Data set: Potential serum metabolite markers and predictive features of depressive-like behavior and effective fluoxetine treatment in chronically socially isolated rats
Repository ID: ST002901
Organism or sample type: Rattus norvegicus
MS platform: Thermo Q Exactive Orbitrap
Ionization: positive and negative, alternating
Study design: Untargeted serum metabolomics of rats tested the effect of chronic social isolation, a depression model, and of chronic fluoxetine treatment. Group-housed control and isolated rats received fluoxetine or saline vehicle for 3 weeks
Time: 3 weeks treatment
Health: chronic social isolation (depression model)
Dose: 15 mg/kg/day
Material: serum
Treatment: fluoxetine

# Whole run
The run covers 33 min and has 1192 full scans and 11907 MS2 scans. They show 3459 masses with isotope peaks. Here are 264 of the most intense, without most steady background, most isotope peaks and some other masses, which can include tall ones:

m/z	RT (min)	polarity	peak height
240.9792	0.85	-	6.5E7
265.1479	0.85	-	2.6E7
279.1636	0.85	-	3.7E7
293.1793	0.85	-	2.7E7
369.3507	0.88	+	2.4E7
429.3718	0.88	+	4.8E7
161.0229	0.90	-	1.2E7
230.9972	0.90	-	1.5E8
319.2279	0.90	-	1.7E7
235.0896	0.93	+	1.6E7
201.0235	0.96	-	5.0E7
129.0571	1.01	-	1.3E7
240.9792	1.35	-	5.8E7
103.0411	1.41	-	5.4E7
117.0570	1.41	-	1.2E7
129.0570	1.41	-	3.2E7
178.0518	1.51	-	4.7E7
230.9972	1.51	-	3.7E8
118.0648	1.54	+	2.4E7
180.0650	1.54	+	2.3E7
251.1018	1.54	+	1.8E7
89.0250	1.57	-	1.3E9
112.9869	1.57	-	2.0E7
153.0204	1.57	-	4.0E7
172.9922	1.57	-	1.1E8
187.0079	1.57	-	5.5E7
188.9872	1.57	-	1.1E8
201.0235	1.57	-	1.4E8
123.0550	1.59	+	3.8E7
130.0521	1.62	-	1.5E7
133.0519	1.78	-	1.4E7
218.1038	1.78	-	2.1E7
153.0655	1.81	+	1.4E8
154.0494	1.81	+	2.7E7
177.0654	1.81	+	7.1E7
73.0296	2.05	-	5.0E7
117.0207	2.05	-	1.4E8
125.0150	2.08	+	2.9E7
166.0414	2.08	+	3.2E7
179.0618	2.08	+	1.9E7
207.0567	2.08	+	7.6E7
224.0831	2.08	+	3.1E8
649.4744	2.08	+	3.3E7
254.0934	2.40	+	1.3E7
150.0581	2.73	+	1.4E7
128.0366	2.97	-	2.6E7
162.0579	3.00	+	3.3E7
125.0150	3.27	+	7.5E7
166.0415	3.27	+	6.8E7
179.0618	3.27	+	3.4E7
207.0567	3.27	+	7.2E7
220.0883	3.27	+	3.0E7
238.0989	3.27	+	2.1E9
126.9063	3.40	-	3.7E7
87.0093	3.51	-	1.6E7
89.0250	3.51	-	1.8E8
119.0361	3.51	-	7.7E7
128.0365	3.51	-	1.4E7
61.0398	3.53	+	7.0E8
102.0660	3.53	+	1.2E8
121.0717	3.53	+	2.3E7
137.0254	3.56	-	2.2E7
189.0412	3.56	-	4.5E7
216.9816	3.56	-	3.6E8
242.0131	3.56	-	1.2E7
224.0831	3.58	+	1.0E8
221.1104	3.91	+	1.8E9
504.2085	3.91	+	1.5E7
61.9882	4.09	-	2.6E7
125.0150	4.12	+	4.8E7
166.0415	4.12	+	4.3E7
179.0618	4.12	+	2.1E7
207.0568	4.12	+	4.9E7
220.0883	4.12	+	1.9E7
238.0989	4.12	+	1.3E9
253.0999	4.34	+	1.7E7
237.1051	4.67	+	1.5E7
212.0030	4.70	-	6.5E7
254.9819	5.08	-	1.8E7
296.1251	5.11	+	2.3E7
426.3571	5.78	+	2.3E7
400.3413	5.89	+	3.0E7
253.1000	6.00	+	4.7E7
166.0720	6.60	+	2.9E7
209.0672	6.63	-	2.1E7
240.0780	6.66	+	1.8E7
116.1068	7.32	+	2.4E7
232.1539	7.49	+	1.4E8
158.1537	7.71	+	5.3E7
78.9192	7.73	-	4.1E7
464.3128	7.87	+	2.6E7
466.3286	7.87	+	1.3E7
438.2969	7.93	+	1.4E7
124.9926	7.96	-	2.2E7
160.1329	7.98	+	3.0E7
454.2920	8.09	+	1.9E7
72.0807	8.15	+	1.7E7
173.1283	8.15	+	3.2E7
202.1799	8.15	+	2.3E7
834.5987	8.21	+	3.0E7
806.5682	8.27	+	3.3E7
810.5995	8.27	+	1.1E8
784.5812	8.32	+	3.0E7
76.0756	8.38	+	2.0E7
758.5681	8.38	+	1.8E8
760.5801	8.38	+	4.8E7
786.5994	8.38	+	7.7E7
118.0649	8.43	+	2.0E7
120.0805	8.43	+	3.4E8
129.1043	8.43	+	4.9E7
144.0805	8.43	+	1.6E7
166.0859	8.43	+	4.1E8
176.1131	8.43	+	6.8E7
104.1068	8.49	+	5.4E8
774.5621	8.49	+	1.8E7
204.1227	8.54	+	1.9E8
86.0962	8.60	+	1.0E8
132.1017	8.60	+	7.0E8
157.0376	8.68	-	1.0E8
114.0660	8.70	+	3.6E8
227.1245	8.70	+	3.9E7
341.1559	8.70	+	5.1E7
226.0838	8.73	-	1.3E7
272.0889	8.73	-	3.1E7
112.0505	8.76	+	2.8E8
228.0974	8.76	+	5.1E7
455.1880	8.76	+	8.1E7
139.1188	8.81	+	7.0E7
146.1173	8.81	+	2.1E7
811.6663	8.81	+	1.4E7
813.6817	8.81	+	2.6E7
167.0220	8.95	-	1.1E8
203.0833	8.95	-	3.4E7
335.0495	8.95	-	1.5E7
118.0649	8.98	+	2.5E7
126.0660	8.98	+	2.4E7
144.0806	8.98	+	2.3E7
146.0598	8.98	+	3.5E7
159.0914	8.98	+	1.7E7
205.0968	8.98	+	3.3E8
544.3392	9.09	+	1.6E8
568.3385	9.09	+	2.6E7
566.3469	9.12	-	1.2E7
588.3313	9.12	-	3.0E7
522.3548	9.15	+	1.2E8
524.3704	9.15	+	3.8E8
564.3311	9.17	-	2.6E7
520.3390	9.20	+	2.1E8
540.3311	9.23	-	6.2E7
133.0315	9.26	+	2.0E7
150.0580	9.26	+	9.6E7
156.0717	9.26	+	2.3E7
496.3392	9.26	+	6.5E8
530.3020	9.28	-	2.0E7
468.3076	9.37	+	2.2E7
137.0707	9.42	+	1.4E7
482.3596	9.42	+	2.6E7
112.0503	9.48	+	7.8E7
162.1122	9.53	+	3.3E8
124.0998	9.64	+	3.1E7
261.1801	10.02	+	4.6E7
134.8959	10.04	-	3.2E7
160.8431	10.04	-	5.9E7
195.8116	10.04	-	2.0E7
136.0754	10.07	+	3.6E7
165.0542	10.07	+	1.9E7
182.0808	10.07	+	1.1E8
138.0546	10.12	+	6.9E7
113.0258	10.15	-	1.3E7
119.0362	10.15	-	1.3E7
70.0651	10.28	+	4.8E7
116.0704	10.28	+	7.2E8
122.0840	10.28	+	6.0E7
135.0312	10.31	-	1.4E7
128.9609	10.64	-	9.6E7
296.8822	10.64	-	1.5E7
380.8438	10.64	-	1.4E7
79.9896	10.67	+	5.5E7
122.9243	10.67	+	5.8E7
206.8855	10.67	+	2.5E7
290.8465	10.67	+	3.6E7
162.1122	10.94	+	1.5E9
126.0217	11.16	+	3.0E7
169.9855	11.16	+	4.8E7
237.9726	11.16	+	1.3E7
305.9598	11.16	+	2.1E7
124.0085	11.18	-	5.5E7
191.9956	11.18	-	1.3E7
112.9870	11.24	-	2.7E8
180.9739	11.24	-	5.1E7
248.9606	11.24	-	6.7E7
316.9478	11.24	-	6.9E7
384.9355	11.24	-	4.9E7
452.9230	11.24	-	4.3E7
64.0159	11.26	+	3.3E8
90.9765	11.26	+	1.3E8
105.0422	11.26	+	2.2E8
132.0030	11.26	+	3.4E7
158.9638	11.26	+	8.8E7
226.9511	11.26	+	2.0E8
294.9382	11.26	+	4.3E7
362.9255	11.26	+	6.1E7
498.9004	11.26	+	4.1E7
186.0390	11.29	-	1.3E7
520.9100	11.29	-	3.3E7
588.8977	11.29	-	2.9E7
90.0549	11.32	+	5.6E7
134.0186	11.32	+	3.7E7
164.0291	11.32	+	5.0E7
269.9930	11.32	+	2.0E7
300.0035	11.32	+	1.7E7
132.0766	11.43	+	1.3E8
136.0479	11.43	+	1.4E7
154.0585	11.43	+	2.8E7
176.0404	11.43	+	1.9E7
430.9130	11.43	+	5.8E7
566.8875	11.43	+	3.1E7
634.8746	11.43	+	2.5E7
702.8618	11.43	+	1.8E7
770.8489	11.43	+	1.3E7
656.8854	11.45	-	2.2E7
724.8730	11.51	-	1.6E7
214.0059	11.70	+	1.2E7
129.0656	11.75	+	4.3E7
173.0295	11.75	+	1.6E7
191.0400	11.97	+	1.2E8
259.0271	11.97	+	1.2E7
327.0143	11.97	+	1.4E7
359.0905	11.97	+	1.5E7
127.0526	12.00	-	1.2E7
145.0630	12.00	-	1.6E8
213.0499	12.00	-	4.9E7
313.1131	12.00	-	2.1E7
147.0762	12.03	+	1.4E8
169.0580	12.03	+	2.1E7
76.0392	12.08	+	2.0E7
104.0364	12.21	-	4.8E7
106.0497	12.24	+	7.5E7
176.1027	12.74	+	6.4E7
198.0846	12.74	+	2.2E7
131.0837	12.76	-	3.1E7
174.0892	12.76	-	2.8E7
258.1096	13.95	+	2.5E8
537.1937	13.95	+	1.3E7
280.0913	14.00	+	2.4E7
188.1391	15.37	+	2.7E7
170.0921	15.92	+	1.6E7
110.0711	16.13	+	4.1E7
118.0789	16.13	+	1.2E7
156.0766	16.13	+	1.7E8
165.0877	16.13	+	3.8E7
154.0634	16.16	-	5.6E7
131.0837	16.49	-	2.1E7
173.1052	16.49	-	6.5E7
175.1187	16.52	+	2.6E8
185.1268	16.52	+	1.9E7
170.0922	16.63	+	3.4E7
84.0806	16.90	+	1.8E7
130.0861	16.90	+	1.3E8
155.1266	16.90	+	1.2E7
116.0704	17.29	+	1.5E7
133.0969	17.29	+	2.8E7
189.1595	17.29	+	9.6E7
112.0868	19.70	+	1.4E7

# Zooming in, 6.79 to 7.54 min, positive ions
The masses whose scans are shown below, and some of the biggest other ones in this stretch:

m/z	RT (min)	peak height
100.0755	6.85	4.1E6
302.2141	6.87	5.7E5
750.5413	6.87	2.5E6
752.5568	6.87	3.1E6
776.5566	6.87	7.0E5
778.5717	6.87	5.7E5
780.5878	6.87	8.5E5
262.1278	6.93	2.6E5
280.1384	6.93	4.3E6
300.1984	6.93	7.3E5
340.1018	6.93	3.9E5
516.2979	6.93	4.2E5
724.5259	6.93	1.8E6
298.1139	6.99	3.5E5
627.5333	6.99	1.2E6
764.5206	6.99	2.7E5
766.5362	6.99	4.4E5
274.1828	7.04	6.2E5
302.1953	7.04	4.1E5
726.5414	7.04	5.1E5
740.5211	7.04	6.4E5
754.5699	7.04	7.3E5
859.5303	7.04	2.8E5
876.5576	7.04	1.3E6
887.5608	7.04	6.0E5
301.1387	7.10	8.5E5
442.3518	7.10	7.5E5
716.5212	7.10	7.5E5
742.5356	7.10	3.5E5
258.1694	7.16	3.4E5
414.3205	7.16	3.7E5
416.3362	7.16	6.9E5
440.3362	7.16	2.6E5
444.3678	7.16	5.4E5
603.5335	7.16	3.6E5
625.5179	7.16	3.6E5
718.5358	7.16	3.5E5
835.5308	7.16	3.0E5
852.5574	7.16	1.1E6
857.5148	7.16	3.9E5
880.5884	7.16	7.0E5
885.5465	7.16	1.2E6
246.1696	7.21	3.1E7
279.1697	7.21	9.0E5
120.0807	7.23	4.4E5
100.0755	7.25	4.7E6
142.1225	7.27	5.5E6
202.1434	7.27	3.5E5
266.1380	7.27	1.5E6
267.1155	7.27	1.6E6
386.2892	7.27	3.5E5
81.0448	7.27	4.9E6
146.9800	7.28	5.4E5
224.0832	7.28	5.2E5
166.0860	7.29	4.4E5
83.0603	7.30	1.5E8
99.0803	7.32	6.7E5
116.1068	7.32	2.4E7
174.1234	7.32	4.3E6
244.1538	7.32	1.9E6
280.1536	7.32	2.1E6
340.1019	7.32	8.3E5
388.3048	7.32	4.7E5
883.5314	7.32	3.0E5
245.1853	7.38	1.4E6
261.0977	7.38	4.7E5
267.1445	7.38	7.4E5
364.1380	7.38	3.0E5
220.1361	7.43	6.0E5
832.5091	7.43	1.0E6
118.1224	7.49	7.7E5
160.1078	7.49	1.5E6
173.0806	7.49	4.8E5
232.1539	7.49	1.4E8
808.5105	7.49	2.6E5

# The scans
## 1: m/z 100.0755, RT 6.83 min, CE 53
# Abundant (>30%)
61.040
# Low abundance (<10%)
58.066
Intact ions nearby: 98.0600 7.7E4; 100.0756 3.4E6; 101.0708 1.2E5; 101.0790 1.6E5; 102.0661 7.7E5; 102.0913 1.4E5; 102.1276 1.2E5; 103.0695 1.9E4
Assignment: Tentative composition C5H10NO+. This scan alone may not settle the call. Much of the strong signal is not assigned to this ion.

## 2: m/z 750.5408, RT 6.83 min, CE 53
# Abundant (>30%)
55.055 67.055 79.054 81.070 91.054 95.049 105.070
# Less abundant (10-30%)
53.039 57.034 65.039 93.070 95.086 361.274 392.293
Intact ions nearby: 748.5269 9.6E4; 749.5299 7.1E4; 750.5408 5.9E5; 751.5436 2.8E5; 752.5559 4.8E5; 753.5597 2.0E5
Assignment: Tentative composition C43H77NO7P+. Estimated probability 0.57.
Annotated peaks:
  53.039 C4H5+
  55.055 C4H7+
  57.034 C3H5O+
  65.039 C5H5+
  67.055 C5H7+
  79.054 C6H7+
  81.070 C6H9+
  91.054 C7H7+
  93.070 C7H9+
  95.049 C6H7O+
  95.086 C7H11+
  105.070 C8H9+
  361.274 C23H37O3+
  392.293 C20H43NO4P+

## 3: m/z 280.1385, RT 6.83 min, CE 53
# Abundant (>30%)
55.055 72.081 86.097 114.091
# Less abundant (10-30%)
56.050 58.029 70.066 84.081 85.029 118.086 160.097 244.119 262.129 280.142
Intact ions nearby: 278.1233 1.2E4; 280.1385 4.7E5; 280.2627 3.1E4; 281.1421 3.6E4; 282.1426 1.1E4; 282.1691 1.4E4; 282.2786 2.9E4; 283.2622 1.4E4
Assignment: Ion C11H22NO7+, likely [M+H]+ of C11H21NO7; structure open. Estimated probability 0.87.
Annotated peaks:
  55.055 C4H7+
  56.050 C3H6N+
  58.029 C2H4NO+
  70.066 C4H8N+
  72.081 C4H10N+
  84.081 C5H10N+
  85.029 C4H5O2+
  86.097 C5H12N+
  114.091 C6H12NO+
  118.086 C5H12NO2+
  160.097 C7H14NO3+
  244.119 C11H18NO5+ (loss of 2 H2O)
  262.129 C11H20NO6+ (loss of H2O)
  280.142 C11H22NO7+ precursor
Candidates for C11H21NO7 [M+H]+, with the chance of each:
  CC(C)C(NC1OC(CO)C(O)C(O)C1O)C(=O)O: 0.15
  CC(C)C(NC(C=O)C(O)C(O)C(O)CO)C(=O)O: 0.12
  Fructosyl valine, CC(C)C(NC1(CO)OC(CO)C(O)C1O)C(=O)O: 0.04
  CC(C)C(N)C(=O)OC(C=O)C(O)C(O)C(O)CO: 0.03
  other: 0.66

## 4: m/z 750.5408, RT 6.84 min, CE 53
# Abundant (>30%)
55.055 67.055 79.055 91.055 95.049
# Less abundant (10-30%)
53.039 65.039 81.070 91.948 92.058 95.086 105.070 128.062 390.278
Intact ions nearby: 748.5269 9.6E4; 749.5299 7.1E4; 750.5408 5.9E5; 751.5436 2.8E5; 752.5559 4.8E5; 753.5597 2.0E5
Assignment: Tentative composition C43H77NO7P+. Estimated probability 0.57.
Annotated peaks:
  53.039 C4H5+
  55.055 C4H7+
  65.039 C5H5+
  67.055 C5H7+
  79.055 C6H7+
  81.070 C6H9+
  91.055 C7H7+
  95.049 C6H7O+
  95.086 C7H11+
  105.070 C8H9+
  390.278 C20H41NO4P+

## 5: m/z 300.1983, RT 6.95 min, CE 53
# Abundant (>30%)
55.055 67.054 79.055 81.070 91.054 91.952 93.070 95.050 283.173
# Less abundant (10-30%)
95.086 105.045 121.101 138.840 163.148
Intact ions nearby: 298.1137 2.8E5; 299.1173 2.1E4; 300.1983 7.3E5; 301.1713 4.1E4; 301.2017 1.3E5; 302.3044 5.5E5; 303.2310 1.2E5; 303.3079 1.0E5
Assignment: The ion is C16H30NO2S+. Estimated probability 0.98.
Annotated peaks:
  55.055 C4H7+
  67.054 C5H7+
  79.055 C6H7+
  81.070 C6H9+
  91.054 C7H7+
  93.070 C7H9+
  95.050 C6H7O+
  95.086 C7H11+
  121.101 C9H13+
  163.148 C12H19+
  283.173 C16H27O2S+ (loss of NH3)

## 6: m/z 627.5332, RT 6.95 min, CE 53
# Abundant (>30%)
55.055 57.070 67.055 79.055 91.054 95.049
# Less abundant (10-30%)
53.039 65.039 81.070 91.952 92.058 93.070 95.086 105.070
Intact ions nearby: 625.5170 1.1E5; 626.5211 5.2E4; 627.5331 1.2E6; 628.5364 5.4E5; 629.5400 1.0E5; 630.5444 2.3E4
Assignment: Candidate ion formulas, none certain: C41H71O4+, score 0.89. If C41H71O4+: fragments: 105.070 C8H9+, 95.086 C7H11+, 95.049 C6H7O+, 93.070 C7H9+, 91.054 C7H7+, 81.070 C6H9+, 79.055 C6H7+, 67.055 C5H7+, 65.039 C5H5+, 57.070 C4H9+, 55.055 C4H7+, 53.039 C4H5+.

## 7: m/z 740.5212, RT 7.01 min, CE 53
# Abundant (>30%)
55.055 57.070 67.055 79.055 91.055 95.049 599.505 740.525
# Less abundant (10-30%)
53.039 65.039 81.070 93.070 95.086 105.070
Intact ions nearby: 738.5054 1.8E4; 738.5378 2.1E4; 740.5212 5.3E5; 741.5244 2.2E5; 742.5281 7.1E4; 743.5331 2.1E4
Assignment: Fragments are those of a phosphatidylethanolamine. Mass fits PE 36:4, C41H74NO8P, as [M+H]+.
Annotated peaks:
  53.039 C4H5+
  55.055 C4H7+
  57.070 C4H9+
  65.039 C5H5+
  67.055 C5H7+
  79.055 C6H7+
  81.070 C6H9+
  91.055 C7H7+
  93.070 C7H9+
  95.049 C6H7O+
  95.086 C7H11+
  105.070 C8H9+
  599.505 C39H67O4+
  740.525 C41H75NO8P+ precursor

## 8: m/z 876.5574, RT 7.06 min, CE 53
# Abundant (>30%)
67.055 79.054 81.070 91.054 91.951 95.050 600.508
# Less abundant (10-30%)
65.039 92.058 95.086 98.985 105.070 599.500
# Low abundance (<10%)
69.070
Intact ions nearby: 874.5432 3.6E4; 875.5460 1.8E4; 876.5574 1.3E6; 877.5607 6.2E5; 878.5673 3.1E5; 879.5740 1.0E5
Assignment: Unknown.

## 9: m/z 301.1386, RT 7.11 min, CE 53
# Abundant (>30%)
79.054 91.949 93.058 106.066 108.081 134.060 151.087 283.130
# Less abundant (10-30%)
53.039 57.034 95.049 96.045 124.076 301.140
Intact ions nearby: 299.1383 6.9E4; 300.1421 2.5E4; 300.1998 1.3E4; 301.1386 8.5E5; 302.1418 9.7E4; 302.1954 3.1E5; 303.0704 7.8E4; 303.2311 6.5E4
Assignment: Ion C13H21N2O6+, likely [M+H]+ of C13H20N2O6; structure open. Estimated probability 0.71.
Annotated peaks:
  53.039 C4H5+
  57.034 C3H5O+
  79.054 C6H7+
  93.058 C6H7N+•
  95.049 C6H7O+
  96.045 C5H6NO+
  106.066 C7H8N+
  108.081 C7H10N+
  124.076 C7H10NO+
  134.060 C8H8NO+
  151.087 C8H11N2O+
  283.130 C13H19N2O5+ (loss of H2O)
  301.140 C13H21N2O6+ precursor

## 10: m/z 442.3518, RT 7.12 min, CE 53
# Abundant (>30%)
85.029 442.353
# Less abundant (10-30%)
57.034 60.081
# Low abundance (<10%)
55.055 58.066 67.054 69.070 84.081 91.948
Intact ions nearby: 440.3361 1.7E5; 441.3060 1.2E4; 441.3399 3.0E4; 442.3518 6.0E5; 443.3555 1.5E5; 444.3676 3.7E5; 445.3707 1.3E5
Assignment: [M+H]+ of CAR 18:1;O, C25H47NO5 (rule-based lipid annotation). The places of the oxygens and of any double bond are not determined.
Annotated peaks:
  55.055 C4H7+
  57.034 C3H5O+
  58.066 C3H8N+
  60.081 C3H10N+
  67.054 C5H7+
  84.081 C5H10N+
  85.029 C4H5O2+
  442.353 C25H48NO5+ precursor

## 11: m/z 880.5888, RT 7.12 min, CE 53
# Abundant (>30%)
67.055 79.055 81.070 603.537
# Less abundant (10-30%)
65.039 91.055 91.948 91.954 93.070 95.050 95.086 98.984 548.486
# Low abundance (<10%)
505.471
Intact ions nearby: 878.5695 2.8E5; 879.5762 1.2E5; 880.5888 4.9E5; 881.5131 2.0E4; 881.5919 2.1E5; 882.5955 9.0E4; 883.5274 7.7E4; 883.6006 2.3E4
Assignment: Tentative composition C45H87NO13P+. Estimated probability 0.82. Likely class: Glycerophospholipids.
Annotated peaks:
  65.039 C5H5+
  67.055 C5H7+
  79.055 C6H7+
  81.070 C6H9+
  91.055 C7H7+
  93.070 C7H9+
  95.050 C6H7O+
  95.086 C7H11+
  98.984 H4O4P+
  603.537 C39H71O4+

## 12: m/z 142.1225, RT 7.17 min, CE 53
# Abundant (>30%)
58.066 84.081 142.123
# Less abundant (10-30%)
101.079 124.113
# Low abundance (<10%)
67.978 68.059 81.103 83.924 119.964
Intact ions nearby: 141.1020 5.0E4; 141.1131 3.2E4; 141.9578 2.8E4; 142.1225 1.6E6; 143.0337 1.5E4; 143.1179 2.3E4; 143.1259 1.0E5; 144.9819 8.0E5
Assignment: The ion is C8H16NO+. Estimated probability 1.00.
Annotated peaks:
  58.066 C3H8N+ (loss of C5H8O)
  84.081 C5H10N+ (loss of C3H6O)
  124.113 C8H14N+ (loss of H2O)
  142.123 C8H16NO+ precursor

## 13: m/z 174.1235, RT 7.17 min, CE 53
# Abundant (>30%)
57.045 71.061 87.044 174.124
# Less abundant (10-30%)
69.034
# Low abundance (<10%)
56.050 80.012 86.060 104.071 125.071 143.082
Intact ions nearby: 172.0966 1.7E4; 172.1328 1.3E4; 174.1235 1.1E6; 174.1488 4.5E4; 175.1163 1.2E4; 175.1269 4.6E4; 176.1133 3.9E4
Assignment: Ion C7H16N3O2+, likely [M+H]+ of C7H15N3O2; structure open. Estimated probability 0.98. Likely class: Carboxylic acids and derivatives.
Annotated peaks:
  56.050 C3H6N+
  57.045 C2H5N2+
  69.034 C4H5O+
  71.061 C3H7N2+
  86.060 C4H8NO+ (loss of C3H8N2O)
  87.044 C4H7O2+ (loss of C3H9N3)
  104.071 C4H10NO2+ (loss of C3H6N2)
  125.071 C6H9N2O+
  143.082 C6H11N2O2+ (loss of CH5N)
  174.124 C7H16N3O2+ precursor
Candidates for C7H15N3O2 [M+H]+, with the chance of each:
  CN=C(NC)NCCCC(=O)O (in silico): 0.21
  other: 0.79

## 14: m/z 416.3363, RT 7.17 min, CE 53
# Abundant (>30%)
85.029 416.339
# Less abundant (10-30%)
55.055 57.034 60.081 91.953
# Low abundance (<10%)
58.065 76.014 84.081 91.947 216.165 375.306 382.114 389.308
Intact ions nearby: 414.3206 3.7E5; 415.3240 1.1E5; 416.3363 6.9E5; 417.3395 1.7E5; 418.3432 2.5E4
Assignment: Level 3: CAR 16:0;O | C23H45NO5 | [M+H]+.
Annotated peaks:
  55.055 C4H7+
  57.034 C3H5O+
  58.065 C3H8N+
  60.081 C3H10N+
  84.081 C5H10N+
  85.029 C4H5O2+
  416.339 C23H46NO5+ precursor

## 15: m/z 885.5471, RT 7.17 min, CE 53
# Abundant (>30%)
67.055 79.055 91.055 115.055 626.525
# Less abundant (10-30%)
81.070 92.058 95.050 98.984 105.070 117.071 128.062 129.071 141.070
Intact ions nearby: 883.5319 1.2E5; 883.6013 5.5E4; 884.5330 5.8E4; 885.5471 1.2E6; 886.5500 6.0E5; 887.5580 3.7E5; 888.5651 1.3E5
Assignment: Likely the lipid PI 38:5 (C47H81O13P, [M+H]+). Estimated probability 0.78.
Annotated peaks:
  67.055 C5H7+
  79.055 C6H7+
  81.070 C6H9+
  91.055 C7H7+
  95.050 C6H7O+
  98.984 H4O4P+
  105.070 C8H9+
  115.055 C9H7+
  117.071 C9H9+
  128.062 C10H8+•
  141.070 C11H9+

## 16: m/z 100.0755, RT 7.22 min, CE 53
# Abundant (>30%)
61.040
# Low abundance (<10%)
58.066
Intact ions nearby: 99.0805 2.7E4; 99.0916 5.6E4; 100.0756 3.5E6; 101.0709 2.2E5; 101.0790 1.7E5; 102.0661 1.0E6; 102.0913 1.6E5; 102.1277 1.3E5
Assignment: Tentative composition C5H10NO+. Much of the strong signal is not assigned to this ion.

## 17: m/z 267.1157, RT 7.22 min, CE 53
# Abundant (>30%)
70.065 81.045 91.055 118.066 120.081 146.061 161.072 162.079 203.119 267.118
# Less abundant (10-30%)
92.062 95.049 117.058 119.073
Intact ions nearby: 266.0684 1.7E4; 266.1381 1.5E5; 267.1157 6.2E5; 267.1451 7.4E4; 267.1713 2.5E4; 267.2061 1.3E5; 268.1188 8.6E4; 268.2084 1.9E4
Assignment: Candidate ion formulas, none certain: C13H19N2O2S+, score 0.88. The first would be C13H18N2O2S as [M+H]+. If C13H19N2O2S+: assigned product ions: 203.119 C12H15N2O+, 161.072 C9H9N2O+, 146.061 C9H8NO+, 120.081 C8H10N+, 118.066 C8H8N+, 95.049 C6H7O+, 91.055 C7H7+, 81.045 C4H5N2+, 70.065 C4H8N+.

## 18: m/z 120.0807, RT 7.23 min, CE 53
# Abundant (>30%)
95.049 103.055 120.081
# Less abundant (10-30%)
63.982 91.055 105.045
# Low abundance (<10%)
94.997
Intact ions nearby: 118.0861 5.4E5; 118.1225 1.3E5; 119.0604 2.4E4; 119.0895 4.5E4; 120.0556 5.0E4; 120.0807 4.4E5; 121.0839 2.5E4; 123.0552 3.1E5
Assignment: The ion is C8H10N+. This scan alone may not settle the call. Estimated probability 0.98.
Annotated peaks:
  91.055 C7H7+ (loss of CH3N)
  103.055 C8H7+ (loss of NH3)
  120.081 C8H10N+ precursor

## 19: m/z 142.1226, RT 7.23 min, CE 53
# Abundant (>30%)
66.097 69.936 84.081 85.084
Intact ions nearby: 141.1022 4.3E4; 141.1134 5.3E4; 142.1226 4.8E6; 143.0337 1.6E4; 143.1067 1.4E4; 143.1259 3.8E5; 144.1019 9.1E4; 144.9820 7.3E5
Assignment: Ion C8H16NO+, likely [M+H]+ of C8H15NO; structure open. Much of the strong signal is not assigned to this ion.

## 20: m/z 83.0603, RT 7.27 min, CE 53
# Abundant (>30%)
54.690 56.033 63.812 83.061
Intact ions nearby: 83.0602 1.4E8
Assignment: The ion is C4H7N2+. This scan alone may not settle the call. Much of the strong signal is not assigned to this ion.

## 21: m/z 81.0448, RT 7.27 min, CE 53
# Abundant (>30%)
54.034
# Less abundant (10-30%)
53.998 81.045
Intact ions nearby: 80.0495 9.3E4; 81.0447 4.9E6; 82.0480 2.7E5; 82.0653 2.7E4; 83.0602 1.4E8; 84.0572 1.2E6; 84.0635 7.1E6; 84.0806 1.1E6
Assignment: Ion C4H5N2+, likely [M+H]+ of C4H4N2; structure open. Estimated probability 0.88.
Annotated peaks:
  54.034 C3H4N+ (loss of HCN)
  81.045 C4H5N2+ precursor
Candidates for C4H4N2 [M+H]+, with the chance of each:
  Pyrimidine, c1cncnc1: 0.29
  Pyridazine, c1ccnnc1: 0.07
  Pyrazine, c1cnccn1: 0.07
  other: 0.57

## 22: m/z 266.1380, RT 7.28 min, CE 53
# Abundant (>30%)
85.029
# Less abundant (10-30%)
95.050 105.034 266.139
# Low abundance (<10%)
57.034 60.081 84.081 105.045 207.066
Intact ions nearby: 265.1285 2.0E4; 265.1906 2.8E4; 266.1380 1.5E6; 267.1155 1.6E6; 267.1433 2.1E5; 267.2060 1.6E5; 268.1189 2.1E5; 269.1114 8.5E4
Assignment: The ion is C14H20NO4+. Estimated probability 1.00.
Annotated peaks:
  57.034 C3H5O+
  60.081 C3H10N+
  84.081 C5H10N+
  85.029 C4H5O2+
  95.050 C6H7O+
  105.034 C7H5O+
  207.066 C11H11O4+ (loss of C3H9N)
  266.139 C14H20NO4+ precursor

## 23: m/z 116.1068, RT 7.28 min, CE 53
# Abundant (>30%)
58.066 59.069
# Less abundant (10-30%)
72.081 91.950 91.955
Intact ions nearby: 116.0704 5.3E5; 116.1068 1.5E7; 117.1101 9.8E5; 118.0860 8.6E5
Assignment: The ion is C6H14NO+. This scan alone may not settle the call. Much of the strong signal is not assigned to this ion.

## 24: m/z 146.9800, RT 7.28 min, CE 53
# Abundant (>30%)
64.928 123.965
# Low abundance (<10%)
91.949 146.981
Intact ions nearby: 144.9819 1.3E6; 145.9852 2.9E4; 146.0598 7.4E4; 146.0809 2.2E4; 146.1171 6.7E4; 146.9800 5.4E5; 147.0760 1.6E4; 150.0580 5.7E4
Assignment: Reads as inorganic or metal-containing ion. This scan alone may not settle the call. Estimated probability 0.78.

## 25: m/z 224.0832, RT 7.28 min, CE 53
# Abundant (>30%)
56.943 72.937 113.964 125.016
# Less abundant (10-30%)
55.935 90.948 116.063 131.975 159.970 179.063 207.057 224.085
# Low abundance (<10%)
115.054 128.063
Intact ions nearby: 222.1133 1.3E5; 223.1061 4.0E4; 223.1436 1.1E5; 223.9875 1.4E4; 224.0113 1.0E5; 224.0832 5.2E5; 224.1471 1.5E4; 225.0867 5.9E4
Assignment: Mass differences fit NH3 to 207.057, CH3NO to 179.063.

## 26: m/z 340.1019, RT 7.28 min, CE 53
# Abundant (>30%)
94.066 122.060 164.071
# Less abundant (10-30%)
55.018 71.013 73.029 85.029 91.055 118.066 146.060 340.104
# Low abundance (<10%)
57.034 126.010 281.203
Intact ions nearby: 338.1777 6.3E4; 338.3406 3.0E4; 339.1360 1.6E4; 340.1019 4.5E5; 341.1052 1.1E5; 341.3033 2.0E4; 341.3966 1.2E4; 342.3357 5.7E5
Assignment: Ion C15H18NO8+, likely [M+H]+ of C15H17NO8; structure open. Estimated probability 0.85. Likely class: Organooxygen compounds.
Annotated peaks:
  55.018 C3H3O+
  57.034 C3H5O+
  71.013 C3H3O2+
  73.029 C3H5O2+
  85.029 C4H5O2+
  91.055 C7H7+
  94.066 C6H8N+
  118.066 C8H8N+
  122.060 C7H8NO+
  146.060 C9H8NO+
  164.071 C9H10NO2+
  340.104 C15H18NO8+ precursor
Candidates for C15H17NO8 [M+H]+, with the chance of each:
  O=C1CCc2cc(OC3OC(C(=O)O)C(O)C(O)C3O)ccc2N1: 0.11
  O=C1CCc2cccc(OC3OC(C(=O)O)C(O)C(O)C3O)c2N1 (in silico): 0.04
  other: 0.85

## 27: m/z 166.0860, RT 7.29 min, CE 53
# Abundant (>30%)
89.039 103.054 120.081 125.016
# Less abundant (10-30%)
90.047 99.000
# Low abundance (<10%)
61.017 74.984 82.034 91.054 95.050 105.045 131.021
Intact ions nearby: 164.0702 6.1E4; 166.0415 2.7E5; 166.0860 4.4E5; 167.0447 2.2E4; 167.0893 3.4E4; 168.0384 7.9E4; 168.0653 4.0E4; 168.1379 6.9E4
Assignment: The ion is C9H12NO2+. Estimated probability 1.00.
Annotated peaks:
  89.039 C7H5+ (loss of C2H7NO2)
  90.047 C7H6+•
  91.054 C7H7+ (loss of C2H5NO2)
  95.050 C6H7O+ (loss of C3H5NO)
  103.054 C8H7+ (loss of CH5NO2)
  120.081 C8H10N+ (loss of CH2O2)

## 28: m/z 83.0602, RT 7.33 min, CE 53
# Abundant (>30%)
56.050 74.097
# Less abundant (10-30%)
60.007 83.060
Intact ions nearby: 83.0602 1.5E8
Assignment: Ion C4H7N2+, likely [M+H]+ of C4H6N2; structure open. Estimated probability 0.82.
Annotated peaks:
  56.050 C3H6N+ (loss of HCN)
  83.060 C4H7N2+ precursor
Candidates for C4H6N2 [M+H]+, with the chance of each:
  Fomepizole, Cc1cn[nH]c1: 0.41
  1-Methylimidazole, Cn1ccnc1: 0.13
  4-methylimidazole, Cc1cnc[nH]1: 0.06
  other: 0.40

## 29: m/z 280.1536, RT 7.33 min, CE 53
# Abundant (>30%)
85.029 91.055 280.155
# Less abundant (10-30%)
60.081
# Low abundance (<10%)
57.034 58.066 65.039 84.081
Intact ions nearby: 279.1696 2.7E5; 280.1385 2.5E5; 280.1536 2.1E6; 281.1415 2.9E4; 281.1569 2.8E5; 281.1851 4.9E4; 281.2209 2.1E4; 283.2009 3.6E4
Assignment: The ion is C15H22NO4+. Estimated probability 1.00. Likely class: Fatty Acyls.
Annotated peaks:
  57.034 C3H5O+
  60.081 C3H10N+
  84.081 C5H10N+
  85.029 C4H5O2+
  91.055 C7H7+
  280.155 C15H22NO4+ precursor

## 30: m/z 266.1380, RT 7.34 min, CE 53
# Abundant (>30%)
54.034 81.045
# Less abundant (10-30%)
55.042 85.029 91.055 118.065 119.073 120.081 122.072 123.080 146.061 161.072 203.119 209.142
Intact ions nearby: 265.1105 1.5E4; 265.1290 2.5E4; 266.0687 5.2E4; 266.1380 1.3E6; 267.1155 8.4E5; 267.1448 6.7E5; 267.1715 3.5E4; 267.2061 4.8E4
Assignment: The ion is C14H20NO4+. This scan alone may not settle the call.

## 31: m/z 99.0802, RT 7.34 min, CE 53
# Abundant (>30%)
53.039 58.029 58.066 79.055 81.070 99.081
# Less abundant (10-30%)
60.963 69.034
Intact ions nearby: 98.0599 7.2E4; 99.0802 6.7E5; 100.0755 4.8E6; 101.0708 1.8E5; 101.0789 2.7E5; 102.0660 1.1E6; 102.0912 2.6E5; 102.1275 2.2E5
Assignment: Ion C6H11O+, likely [M+H]+ of C6H10O; structure open.

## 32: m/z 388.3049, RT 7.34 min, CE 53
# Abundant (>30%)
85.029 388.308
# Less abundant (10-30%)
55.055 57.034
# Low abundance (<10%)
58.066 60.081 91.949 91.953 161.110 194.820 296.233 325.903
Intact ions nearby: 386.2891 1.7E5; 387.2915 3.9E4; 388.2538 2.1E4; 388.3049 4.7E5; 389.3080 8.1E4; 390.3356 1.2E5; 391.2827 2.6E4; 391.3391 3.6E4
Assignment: CAR 14:0;O, C21H41NO5, [M+H]+; acylcarnitine by its class-specific fragments. Only the carbons, unsaturation and extra oxygens of the chain are known.
Annotated peaks:
  55.055 C4H7+
  57.034 C3H5O+
  58.066 C3H8N+
  60.081 C3H10N+
  85.029 C4H5O2+
  388.308 C21H42NO5+ precursor

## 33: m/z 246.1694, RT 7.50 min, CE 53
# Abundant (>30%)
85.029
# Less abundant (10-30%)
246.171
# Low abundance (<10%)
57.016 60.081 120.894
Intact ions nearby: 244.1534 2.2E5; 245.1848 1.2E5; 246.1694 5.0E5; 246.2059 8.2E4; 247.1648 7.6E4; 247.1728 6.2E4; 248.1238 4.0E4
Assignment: The ion is C12H24NO4+. Estimated probability 0.97.
Annotated peaks:
  60.081 C3H10N+
  85.029 C4H5O2+
  246.171 C12H24NO4+ precursor

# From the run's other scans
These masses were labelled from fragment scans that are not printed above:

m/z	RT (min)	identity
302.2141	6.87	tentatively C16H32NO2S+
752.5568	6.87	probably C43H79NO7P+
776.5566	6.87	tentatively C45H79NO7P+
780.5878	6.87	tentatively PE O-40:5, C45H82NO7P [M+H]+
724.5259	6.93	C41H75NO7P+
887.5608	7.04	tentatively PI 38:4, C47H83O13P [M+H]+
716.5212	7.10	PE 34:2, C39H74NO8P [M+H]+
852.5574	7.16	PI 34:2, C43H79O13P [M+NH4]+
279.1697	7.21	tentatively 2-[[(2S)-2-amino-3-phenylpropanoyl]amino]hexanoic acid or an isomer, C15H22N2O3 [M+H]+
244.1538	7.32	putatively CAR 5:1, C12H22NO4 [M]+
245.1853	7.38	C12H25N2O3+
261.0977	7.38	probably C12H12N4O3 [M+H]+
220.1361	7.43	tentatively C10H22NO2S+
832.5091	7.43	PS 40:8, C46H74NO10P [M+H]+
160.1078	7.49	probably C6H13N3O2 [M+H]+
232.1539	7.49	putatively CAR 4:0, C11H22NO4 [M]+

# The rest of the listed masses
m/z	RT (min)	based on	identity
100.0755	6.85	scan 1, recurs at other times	tentatively C5H10NO+ (the spectrum may be mixed) (perhaps background, or a peak's tail)
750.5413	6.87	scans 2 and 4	tentatively C43H77NO7P+
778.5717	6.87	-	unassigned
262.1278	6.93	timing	probably [M+H-H2O]+ of the molecule that gives 280.1384 (C11H21NO7)
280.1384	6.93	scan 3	probably C11H21NO7 [M+H]+
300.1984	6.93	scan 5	C16H30NO2S+
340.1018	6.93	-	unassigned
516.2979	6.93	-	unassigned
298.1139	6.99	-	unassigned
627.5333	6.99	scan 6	unassigned
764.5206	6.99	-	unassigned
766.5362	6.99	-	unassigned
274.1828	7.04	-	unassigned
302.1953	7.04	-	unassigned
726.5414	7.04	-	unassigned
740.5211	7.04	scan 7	PE 36:4, C41H74NO8P [M+H]+
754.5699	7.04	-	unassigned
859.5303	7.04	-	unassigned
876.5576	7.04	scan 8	unassigned
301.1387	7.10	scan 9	probably C13H20N2O6 [M+H]+
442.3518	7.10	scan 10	CAR 18:1;O, C25H47NO5 [M+H]+
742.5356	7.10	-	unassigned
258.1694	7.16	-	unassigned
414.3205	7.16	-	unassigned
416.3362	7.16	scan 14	CAR 16:0;O, C23H45NO5 [M+H]+
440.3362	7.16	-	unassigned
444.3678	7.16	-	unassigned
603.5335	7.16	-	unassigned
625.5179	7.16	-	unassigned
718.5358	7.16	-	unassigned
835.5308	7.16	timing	probably [M+H]+ of the molecule that gives 852.5574 (PI 34:2)
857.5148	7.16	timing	probably [M+Na]+ of the molecule that gives 852.5574 (PI 34:2)
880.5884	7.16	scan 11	tentatively C45H87NO13P+
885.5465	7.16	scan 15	likely PI 38:5, C47H81O13P [M+H]+
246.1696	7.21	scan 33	C12H24NO4+
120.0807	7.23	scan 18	probably C8H10N+
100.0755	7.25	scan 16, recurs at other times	tentatively C5H10NO+ (the spectrum may be mixed) (perhaps background, or a peak's tail)
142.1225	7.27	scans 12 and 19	probably C8H15NO [M+H]+ (the spectrum may be mixed)
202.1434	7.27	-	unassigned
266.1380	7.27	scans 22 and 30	C14H20NO4+
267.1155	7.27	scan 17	unassigned
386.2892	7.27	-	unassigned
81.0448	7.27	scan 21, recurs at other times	probably C4H4N2 [M+H]+ (perhaps background, or a peak's tail)
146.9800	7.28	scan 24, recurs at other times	probably an inorganic or metal-containing ion (perhaps background, or a peak's tail)
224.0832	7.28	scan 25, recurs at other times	unassigned (perhaps background, or a peak's tail)
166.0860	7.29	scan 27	C9H12NO2+
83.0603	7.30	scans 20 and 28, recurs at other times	probably C4H6N2 [M+H]+ (perhaps background, or a peak's tail)
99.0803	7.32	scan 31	probably C6H10O [M+H]+
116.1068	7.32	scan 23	probably C6H14NO+ (the spectrum may be mixed)
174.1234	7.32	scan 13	probably C7H15N3O2 [M+H]+
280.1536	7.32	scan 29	C15H22NO4+
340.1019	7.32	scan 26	probably C15H17NO8 [M+H]+
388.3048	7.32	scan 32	CAR 14:0;O, C21H41NO5 [M+H]+
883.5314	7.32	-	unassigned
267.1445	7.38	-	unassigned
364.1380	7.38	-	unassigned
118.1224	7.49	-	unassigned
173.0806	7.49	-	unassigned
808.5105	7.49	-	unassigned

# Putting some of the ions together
- At 6.93 min, 2 masses probably come from one molecule, C11H21NO7: 280.1384 [M+H]+ and 262.1278 [M+H-H2O]+.
- At 7.16 min, 3 masses probably come from one molecule, PI 34:2 (C43H79O13P): 852.5574 [M+NH4]+, 835.5308 [M+H]+ and 857.5148 [M+Na]+.